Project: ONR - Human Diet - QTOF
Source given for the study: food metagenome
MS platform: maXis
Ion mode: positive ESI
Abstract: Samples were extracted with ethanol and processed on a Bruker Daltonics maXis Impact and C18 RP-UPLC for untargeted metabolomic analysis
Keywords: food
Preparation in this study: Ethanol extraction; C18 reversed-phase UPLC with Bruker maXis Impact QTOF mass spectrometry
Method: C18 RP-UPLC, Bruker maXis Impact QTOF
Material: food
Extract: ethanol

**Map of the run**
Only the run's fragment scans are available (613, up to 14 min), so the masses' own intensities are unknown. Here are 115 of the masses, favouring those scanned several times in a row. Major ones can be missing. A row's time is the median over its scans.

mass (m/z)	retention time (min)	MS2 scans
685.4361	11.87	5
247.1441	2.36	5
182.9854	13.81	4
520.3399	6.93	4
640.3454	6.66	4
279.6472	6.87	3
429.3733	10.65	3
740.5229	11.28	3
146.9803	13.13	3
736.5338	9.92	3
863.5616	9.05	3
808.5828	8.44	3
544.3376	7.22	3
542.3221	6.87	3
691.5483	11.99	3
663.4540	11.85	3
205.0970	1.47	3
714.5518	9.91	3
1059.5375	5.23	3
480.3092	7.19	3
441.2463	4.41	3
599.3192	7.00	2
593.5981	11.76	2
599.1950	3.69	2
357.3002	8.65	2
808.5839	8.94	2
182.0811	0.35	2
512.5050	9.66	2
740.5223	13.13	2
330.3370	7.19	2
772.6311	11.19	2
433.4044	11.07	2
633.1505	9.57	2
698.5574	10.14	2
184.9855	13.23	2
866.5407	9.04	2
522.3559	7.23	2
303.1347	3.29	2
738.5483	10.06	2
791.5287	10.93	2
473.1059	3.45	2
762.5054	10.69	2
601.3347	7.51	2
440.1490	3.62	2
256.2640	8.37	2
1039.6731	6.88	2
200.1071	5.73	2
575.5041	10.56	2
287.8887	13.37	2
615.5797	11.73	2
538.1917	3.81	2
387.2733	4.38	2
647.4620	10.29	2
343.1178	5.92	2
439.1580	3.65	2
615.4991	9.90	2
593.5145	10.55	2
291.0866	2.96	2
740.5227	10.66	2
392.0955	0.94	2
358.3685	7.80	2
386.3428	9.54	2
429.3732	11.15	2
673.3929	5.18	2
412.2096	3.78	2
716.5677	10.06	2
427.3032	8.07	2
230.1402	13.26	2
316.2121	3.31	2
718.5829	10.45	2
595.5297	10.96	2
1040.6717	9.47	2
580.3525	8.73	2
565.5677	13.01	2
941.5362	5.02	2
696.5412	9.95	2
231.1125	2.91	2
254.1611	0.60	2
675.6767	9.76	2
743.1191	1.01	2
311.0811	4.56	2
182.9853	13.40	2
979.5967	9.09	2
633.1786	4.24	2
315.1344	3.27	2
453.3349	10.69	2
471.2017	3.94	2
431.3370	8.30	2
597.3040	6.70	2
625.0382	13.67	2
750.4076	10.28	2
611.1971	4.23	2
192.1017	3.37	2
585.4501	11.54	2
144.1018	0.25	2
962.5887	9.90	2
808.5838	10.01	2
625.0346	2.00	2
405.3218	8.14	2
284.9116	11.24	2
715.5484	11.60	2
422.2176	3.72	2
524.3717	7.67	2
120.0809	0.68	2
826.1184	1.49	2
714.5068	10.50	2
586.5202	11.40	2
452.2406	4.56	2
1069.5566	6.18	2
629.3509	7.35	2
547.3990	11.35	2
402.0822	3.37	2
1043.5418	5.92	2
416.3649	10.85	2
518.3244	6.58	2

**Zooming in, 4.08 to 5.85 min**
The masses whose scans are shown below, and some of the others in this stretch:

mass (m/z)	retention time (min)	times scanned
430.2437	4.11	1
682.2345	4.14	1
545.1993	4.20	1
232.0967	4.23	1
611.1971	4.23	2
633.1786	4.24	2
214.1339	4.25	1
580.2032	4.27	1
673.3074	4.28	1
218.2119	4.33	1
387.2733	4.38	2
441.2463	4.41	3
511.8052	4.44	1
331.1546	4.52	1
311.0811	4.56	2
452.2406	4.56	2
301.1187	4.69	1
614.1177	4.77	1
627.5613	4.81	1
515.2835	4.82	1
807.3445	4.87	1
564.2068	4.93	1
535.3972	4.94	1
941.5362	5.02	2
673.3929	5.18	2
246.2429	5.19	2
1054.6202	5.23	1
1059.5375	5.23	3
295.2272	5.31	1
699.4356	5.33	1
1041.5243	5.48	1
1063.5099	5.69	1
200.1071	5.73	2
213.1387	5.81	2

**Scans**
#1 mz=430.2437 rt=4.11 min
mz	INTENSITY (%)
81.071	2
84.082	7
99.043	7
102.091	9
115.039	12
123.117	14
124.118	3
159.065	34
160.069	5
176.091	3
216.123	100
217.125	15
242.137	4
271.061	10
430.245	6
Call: Likely COC(=O)CCC(=O)OCCN1C(C)(C)CC(OC(=O)CCC(=O)OC)CC1(C)C (C21H35NO8, [M+H]+). Class: Carboxylic acids and derivatives.
Ranked candidates for C21H35NO8 [M+H]+:
- 78% COC(=O)CCC(=O)OCCN1C(C)(C)CC(OC(=O)CCC(=O)OC)CC1(C)C
- 22% not listed
Annotated peaks:
- 430.245 C21H36NO8+ precursor
- 216.123 C10H18NO4+
- 159.065 C7H11O4+ from *CCOC(=O)CCC(=O)OC
- 123.117 C9H15+
- 115.039 C5H7O3+ from *C(=O)CCC(=O)OC
- 102.091 C5H12NO+
- 99.043 C5H7O2+
- 84.082 C5H10N+ tetrahydropyridinium (piperidine type)

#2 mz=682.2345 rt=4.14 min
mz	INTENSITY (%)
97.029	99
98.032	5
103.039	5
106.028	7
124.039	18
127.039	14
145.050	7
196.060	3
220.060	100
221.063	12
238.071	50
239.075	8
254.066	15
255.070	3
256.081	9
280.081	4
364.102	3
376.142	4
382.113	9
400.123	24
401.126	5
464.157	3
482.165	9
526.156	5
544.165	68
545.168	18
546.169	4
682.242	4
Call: Ion C31H40NO16+, likely [M+H]+ of C31H39NO16; structure open.
Annotated peaks:
- 682.242 C31H40NO16+ precursor
- 544.165 C23H30NO14+
- 526.156 C23H28NO13+
- 482.165 C22H28NO11+
- 400.123 C17H22NO10+
- 382.113 C17H20NO9+
- 280.081 C13H14NO6+
- 256.081 C11H14NO6+
- 254.066 C11H12NO6+
- 238.071 C11H12NO5+
- 220.060 C11H10NO4+
- 145.050 C6H9O4+
- 127.039 C6H7O3+
- 124.039 C6H6NO2+
- 106.028 C6H4NO+
- 103.039 C4H7O3+
- 97.029 C5H5O2+

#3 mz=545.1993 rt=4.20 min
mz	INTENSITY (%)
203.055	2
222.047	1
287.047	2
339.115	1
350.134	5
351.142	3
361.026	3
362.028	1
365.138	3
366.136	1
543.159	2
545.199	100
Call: The ion is C26H34NaO11+.
Annotated peaks:
- 545.199 C26H34NaO11+ precursor
- 351.142 C16H24NaO7+
- 350.134 C16H23NaO7+•
- 203.055 C8H11O6+

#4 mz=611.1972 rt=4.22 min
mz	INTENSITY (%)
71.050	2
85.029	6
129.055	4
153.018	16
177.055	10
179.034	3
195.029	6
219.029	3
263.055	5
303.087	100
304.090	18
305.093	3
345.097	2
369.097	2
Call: Tentatively Hesperidin, COc1ccc(C2CC(=O)c3c(O)cc(OC4OC(COC5OC(C)C(O)C(O)C5O)C(O)C(O)C4O)cc3O2)cc1O or a related isomer (C28H34O15, [M+H]+). Class: Flavonoids.
Annotated peaks:
- 303.087 C16H15O6+
- 263.055 C13H11O6+
- 195.029 C9H7O5+
- 177.055 C10H9O3+
- 153.018 C7H5O4+
- 85.029 C4H5O2+

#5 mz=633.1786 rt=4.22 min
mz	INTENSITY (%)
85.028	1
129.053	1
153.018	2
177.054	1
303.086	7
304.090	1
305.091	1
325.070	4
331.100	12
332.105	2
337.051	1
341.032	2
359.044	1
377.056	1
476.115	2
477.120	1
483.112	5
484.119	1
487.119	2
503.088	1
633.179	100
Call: Appears at about the same time as scan 4, and the two masses fit one molecule, C28H34O15, as [M+H]+ there and [M+Na]+ here. Going by this scan only: Likely Neohesperidin, COc1ccc(C2CC(=O)c3c(O)cc(OC4OC(CO)C(O)C(O)C4OC4OC(C)C(O)C(O)C4O)cc3O2)cc1O or a close isomer (C28H34O15, [M+Na]+). Class: Flavonoids.
Ranked candidates for C28H34O15 [M+Na]+:
- 10% Neohesperidin, COc1ccc(C2CC(=O)c3c(O)cc(OC4OC(CO)C(O)C(O)C4OC4OC(C)C(O)C(O)C4O)cc3O2)cc1O
- 6% Hesperidin, COc1ccc(C2CC(=O)c3c(O)cc(OC4OC(COC5OC(C)C(O)C(O)C5O)C(O)C(O)C4O)cc3O2)cc1O
- 6% COc1cc(C2CC(=O)c3c(O)cc(OC4OC(CO)C(O)C(O)C4OC4OC(C)C(O)C(O)C4O)cc3O2)ccc1O
- 6% COc1ccc(C=CC(=O)c2c(O)cc(OC3OC(CO)C(O)C(O)C3OC3OC(C)C(O)C(O)C3O)cc2O)cc1O
- 4% Clematin, COc1cc(C2CC(=O)c3c(O)cc(OC4OC(COC5OC(C)C(O)C(O)C5O)C(O)C(O)C4O)cc3O2)ccc1O
- 68% not listed
Annotated peaks:
- 633.179 C28H34NaO15+ precursor
- 377.056 C10H17O15+
- 359.044 C8H16NaO14+
- 341.032 C8H14NaO13+
- 331.100 C12H20NaO9+
- 325.070 C18H13O6+
- 303.086 C16H15O6+
- 177.054 C10H9O3+
- 153.018 C7H5O4+
- 85.028 C4H5O2+

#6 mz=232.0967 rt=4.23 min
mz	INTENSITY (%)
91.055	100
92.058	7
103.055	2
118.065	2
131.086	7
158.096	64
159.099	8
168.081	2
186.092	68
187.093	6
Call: Ion C13H14NO3+, likely [M+H]+ of C13H13NO3; structure open.
Ranked candidates for C13H13NO3 [M+H]+:
- 9% O=C(O)C(Cc1ccccc1)N1CC=CC1=O (in silico)
- 4% O=C(O)C1CCC(=O)N1C=Cc1ccccc1 (in silico)
- 4% 1-benzyl-3-oxa-8-azabicyclo[3.2.1]octane-2,4-dione, O=C1OC(=O)C2(Cc3ccccc3)CCC1N2
- 83% not listed
Annotated peaks:
- 186.092 C12H12NO+
- 158.096 C11H12N+
- 131.086 C10H11+
- 91.055 C7H7+

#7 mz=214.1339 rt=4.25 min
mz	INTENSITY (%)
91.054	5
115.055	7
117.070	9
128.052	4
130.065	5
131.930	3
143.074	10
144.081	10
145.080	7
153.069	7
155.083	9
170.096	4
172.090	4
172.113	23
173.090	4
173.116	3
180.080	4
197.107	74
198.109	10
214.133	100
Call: Tentative composition C13H16N3+. This spectrum alone may not be enough to confirm it.
Annotated peaks:
- 214.133 C13H16N3+ precursor
- 197.107 C13H13N2+
- 172.113 C12H14N+
- 170.096 C12H12N+
- 153.069 C12H9+
- 144.081 C10H10N+
- 143.074 C10H9N+•
- 130.065 C9H8N+
- 117.070 C9H9+
- 91.054 C7H7+

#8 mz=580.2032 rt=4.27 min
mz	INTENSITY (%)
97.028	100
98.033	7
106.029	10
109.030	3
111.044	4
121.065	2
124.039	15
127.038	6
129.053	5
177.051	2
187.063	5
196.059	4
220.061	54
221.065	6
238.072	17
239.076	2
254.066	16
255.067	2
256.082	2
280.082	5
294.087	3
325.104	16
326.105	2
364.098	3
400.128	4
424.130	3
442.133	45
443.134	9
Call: Ion C27H34NO13+, likely [M+H]+ of C27H33NO13; structure open.
Annotated peaks:
- 280.082 C13H14NO6+
- 254.066 C11H12NO6+
- 238.072 C11H12NO5+
- 220.061 C11H10NO4+
- 127.038 C6H7O3+
- 124.039 C6H6NO2+
- 111.044 C6H7O2+
- 106.029 C6H4NO+
- 97.028 C5H5O2+

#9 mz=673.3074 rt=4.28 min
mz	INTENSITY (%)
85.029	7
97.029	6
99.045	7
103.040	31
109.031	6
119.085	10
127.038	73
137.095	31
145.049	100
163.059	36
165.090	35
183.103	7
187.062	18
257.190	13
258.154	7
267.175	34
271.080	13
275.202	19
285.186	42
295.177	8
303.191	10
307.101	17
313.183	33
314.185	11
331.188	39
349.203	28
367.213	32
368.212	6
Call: Ion C32H49O15+, likely [M+H]+ of C32H48O15; structure open.
Annotated peaks:
- 367.213 C20H31O6+
- 285.186 C19H25O2+
- 267.175 C19H23O+
- 257.190 C18H25O+
- 165.090 C10H13O2+
- 145.049 C6H9O4+
- 127.038 C6H7O3+
- 119.085 C9H11+
- 103.040 C4H7O3+
- 99.045 C5H7O2+
- 97.029 C5H5O2+
- 85.029 C4H5O2+

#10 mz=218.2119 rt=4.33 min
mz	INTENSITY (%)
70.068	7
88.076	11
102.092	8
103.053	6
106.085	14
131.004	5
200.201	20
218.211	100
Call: The ion is C12H28NO2+. A better scan would help confirm this.
Annotated peaks:
- 218.211 C12H28NO2+ precursor
- 200.201 C12H26NO+

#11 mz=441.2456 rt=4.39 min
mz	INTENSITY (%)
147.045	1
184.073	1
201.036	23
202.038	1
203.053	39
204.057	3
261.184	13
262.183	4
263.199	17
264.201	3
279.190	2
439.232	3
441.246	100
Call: Ion C21H38NaO8+, likely [M+Na]+ of C21H38O8; structure open.
Annotated peaks:
- 441.246 C21H38NaO8+ precursor
- 203.053 C6H12NaO6+
- 201.036 C6H10NaO6+

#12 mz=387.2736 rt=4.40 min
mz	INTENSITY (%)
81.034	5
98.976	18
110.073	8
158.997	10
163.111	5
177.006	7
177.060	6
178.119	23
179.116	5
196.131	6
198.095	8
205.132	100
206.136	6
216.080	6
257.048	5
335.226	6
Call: The ion is C20H36N4NaO2+. A better scan would help confirm this.

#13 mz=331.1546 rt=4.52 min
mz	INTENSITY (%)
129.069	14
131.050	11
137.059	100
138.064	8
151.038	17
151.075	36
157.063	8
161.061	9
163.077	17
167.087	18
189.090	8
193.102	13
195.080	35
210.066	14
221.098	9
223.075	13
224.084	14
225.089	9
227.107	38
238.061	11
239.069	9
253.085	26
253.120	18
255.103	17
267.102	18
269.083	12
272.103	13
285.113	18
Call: Ion C19H23O5+, likely [M+H]+ of C19H22O5; structure open.
Annotated peaks:
- 285.113 C17H17O4+
- 267.102 C17H15O3+
- 253.085 C16H13O3+
- 227.107 C15H15O2+
- 224.084 C15H12O2+•
- 195.080 C14H11O+
- 189.090 C12H13O2+
- 151.075 C9H11O2+
- 151.038 C8H7O3+
- 137.059 C8H9O2+
- 131.050 C9H7O+
- 129.069 C10H9+

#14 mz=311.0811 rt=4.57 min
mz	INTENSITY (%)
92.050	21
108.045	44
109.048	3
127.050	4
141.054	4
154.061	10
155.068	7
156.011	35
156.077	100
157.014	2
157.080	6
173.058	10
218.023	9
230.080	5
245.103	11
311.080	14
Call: Likely Sulfadimethoxine, COc1cc(NS(=O)(=O)c2ccc(N)cc2)nc(OC)n1 (C12H14N4O4S, [M+H]+). Class: Benzene and substituted derivatives.
Ranked candidates for C12H14N4O4S [M+H]+:
- 79% Sulfadimethoxine, COc1cc(NS(=O)(=O)c2ccc(N)cc2)nc(OC)n1
- 9% sulphamoprine, COc1cc(OC)nc(NS(=O)(=O)c2ccc(N)cc2)n1
- 5% Sulfadoxine, COc1ncnc(NS(=O)(=O)c2ccc(N)cc2)c1OC
- 7% not listed
Annotated peaks:
- 311.080 C12H15N4O4S+ precursor
- 245.103 C12H13N4O2+
- 218.023 C6H8N3O4S+ from *S(=O)(=O)Nc1cc(OC)nc(OC)n1
- 156.077 C6H10N3O2+ from *Nc1cc(OC)nc(OC)n1
- 156.011 C6H6NO2S+ from *S(=O)(=O)c1ccc(N)cc1
- 154.061 C6H8N3O2+ from *Nc1cc(OC)nc(OC)n1
- 141.054 C7H9O3+
- 108.045 C6H6NO+
- 92.050 C6H6N+ from *c1ccc(N)cc1

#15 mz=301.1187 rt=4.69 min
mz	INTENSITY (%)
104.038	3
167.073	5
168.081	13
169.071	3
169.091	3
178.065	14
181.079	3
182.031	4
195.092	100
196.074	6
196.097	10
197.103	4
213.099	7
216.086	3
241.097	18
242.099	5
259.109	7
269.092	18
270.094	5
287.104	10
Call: Ion C16H17N2O4+, likely [M+H]+ of C16H16N2O4; structure open. Class: Carboxylic acids and derivatives.
Ranked candidates for C16H16N2O4 [M+H]+:
- 22% COC(=O)c1ccc(NC(Cc2ccccc2)C(=O)O)cn1 (in silico)
- 78% not listed
Annotated peaks:
- 269.092 C15H13N2O3+
- 241.097 C14H13N2O2+
- 195.092 C13H11N2+
- 178.065 C13H8N+
- 168.081 C12H10N+

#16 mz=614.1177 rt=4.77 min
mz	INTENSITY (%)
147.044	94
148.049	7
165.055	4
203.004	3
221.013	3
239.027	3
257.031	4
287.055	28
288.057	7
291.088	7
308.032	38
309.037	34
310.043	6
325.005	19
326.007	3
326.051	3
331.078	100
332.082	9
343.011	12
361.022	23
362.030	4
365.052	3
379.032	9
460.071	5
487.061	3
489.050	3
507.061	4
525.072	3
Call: Candidate ion formulas, none certain: C25H28NO15S+ 0.47.

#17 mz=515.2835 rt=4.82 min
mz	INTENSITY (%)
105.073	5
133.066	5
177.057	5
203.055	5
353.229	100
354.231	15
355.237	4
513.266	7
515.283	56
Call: Ion C24H44NaO10+, likely [M+Na]+ of C24H44O10; structure open. A better scan would help confirm this.
Annotated peaks:
- 515.283 C24H44NaO10+ precursor
- 353.229 C18H34NaO5+
- 203.055 C8H11O6+

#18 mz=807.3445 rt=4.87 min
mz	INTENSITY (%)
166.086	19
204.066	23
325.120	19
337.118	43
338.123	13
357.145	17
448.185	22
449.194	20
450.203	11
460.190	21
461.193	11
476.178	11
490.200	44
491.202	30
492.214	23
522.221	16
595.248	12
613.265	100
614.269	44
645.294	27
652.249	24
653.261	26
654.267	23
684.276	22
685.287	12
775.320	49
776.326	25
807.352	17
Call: Tentatively C=CC1=C(C)C(Cc2[nH]c(C3c4[nH]c(Cc5[nH]c(C=O)c(C)c5CCOC5OC(CO)C(O)C(O)C5O)c(C)c4C(=O)C3C(=O)OC)c(CCC(=O)O)c2C)NC1=O or a related isomer (C41H50N4O13, [M+H]+). Class: Tetrapyrroles and derivatives.
Annotated peaks:
- 807.352 C41H51N4O13+ precursor
- 776.326 C40H48N4O12+•
- 775.320 C40H47N4O12+
- 684.276 C34H42N3O12+
- 654.267 C33H40N3O11+
- 653.261 C35H41O12+
- 652.249 C33H38N3O11+
- 645.294 C40H41N2O6+
- 522.221 C25H34N2O10+•
- 492.214 C27H30N3O6+
- 491.202 C24H31N2O9+
- 476.178 C23H28N2O9+•
- 461.193 C23H29N2O8+
- 460.190 C31H26NO3+
- 450.203 C25H28N3O5+
- 449.194 C25H27N3O5+•
- 448.185 C25H26N3O5+
- 357.145 C19H21N2O5+
- 337.118 C19H17N2O4+
- 204.066 C11H10NO3+
- 166.086 C9H12NO2+

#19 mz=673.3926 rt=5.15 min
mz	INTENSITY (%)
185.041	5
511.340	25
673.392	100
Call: Ion C36H58NaO10+, likely [M+Na]+ of C36H58O10; structure open. Class: Prenol lipids.
Ranked candidates for C36H58O10 [M+Na]+:
- 7% Pedunculoside, CC1CCC2(C(=O)OC3OC(CO)C(O)C(O)C3O)CCC3(C)C(=CCC4C5(C)CCC(O)C(C)(CO)C5CCC43C)C2C1(C)O
- 4% CC1C(CO)CCC2(C(=O)OC3OC(CO)C(O)C(O)C3O)CCC3(C)C(=CCC4C5(C)CC(O)C(O)C(C)(C)C5CCC43C)C12
- 3% Rosamultin, CC1CCC2(C(=O)OC3OC(CO)C(O)C(O)C3O)CCC3(C)C(=CCC4C5(C)CC(O)C(O)C(C)(C)C5CCC43C)C2C1(C)O
- 86% not listed
Annotated peaks:
- 673.392 C36H58NaO10+ precursor
- 511.340 C30H48NaO5+
- 185.041 C6H10NaO5+

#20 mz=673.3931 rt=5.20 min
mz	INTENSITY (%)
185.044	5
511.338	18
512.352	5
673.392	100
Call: Ion C36H58NaO10+, likely [M+Na]+ of C36H58O10; structure open. Class: Prenol lipids.
Ranked candidates for C36H58O10 [M+Na]+:
- 7% Pedunculoside, CC1CCC2(C(=O)OC3OC(CO)C(O)C(O)C3O)CCC3(C)C(=CCC4C5(C)CCC(O)C(C)(CO)C5CCC43C)C2C1(C)O
- 4% CC1C(CO)CCC2(C(=O)OC3OC(CO)C(O)C(O)C3O)CCC3(C)C(=CCC4C5(C)CC(O)C(O)C(C)(C)C5CCC43C)C12
- 3% Rosamultin, CC1CCC2(C(=O)OC3OC(CO)C(O)C(O)C3O)CCC3(C)C(=CCC4C5(C)CC(O)C(O)C(C)(C)C5CCC43C)C2C1(C)O
- 86% not listed
Annotated peaks:
- 673.392 C36H58NaO10+ precursor
- 511.338 C30H48NaO5+
- 185.044 C8H9O5+

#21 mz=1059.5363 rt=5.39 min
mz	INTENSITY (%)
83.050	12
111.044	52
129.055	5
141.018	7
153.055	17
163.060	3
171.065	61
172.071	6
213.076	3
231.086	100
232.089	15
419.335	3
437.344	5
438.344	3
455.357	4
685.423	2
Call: The ion is C52H83O22+. Class: Prenol lipids.
Annotated peaks:
- 231.086 C10H15O6+
- 171.065 C8H11O4+
- 153.055 C8H9O3+
- 141.018 C6H5O4+
- 129.055 C6H9O3+
- 111.044 C6H7O2+
- 83.050 C5H7O+

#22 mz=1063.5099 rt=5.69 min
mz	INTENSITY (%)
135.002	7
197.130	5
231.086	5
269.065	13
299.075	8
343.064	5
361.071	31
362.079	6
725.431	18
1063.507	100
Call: Ion C52H80NaO21+, likely [M+Na]+ of C52H80O21; structure open.
Annotated peaks:
- 1063.507 C52H80NaO21+ precursor
- 362.079 C21H14O6+•
- 361.071 C21H13O6+
- 343.064 C12H16NaO10+
- 299.075 C11H16NaO8+
- 269.065 C12H13O7+
- 231.086 C10H15O6+

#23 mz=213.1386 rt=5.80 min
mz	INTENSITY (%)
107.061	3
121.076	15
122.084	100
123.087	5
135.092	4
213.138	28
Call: Ion C14H17N2+, likely [M+H]+ of C14H16N2; structure open.
Ranked candidates for C14H16N2 [M+H]+:
- 9% 3,5-dimethyl-2-(2-phenylethyl)pyrazine, Cc1cnc(CCc2ccccc2)c(C)n1
- 3% 2,5-dimethyl-3-(2-phenylethyl)pyrazine, Cc1cnc(C)c(CCc2ccccc2)n1 (in silico)
- 88% not listed
Annotated peaks:
- 213.138 C14H17N2+ precursor
- 135.092 C8H11N2+
- 122.084 C7H10N2+•
- 121.076 C7H9N2+

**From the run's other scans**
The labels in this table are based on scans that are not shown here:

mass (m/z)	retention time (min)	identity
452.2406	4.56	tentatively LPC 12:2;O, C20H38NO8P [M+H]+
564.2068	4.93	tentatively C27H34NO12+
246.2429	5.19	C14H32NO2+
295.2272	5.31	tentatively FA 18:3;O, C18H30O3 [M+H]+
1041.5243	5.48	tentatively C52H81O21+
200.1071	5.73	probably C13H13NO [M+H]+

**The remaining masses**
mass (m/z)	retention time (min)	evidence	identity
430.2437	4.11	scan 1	likely COC(=O)CCC(=O)OCCN1C(C)(C)CC(OC(=O)CCC(=O)OC)CC1(C)C, C21H35NO8 [M+H]+, usually a lab contaminant
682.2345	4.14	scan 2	probably C31H39NO16 [M+H]+
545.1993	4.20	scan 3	C26H34NaO11+
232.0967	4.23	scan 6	probably C13H13NO3 [M+H]+
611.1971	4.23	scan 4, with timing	tentatively Hesperidin or an isomer, C28H34O15 [M+H]+, though it may just be [M+H]+ of the molecule that gives 633.1786 (likely Neohesperidin or an isomer)
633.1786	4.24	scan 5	likely Neohesperidin or an isomer, C28H34O15 [M+Na]+
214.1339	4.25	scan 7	tentatively C13H16N3+
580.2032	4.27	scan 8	probably C27H33NO13 [M+H]+
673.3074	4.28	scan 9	probably C32H48O15 [M+H]+
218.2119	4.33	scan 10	probably C12H28NO2+
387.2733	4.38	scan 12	probably C20H36N4NaO2+
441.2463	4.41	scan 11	probably C21H38O8 [M+Na]+
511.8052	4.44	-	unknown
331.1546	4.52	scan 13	probably C19H22O5 [M+H]+
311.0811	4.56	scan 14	likely Sulfadimethoxine, C12H14N4O4S [M+H]+, often an added standard
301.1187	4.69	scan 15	probably C16H16N2O4 [M+H]+
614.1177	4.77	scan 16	unknown
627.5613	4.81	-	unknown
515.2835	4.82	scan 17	probably C24H44O10 [M+Na]+
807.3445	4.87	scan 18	tentatively C=CC1=C(C)C(Cc2[nH]c(C3c4[nH]c(Cc5[nH]c(C=O)c(C)c5CCOC5OC(CO)C(O)C(O)C5O)c(C)c4C(=O)C3C(=O)OC)c(CCC(=O)O)c2C)NC1=O or an isomer, C41H50N4O13 [M+H]+
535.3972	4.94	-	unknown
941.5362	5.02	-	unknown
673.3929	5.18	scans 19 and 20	probably C36H58O10 [M+Na]+
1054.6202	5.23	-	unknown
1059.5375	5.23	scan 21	C52H83O22+
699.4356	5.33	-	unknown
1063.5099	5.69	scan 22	probably C52H80O21 [M+Na]+
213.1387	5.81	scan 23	probably C14H16N2 [M+H]+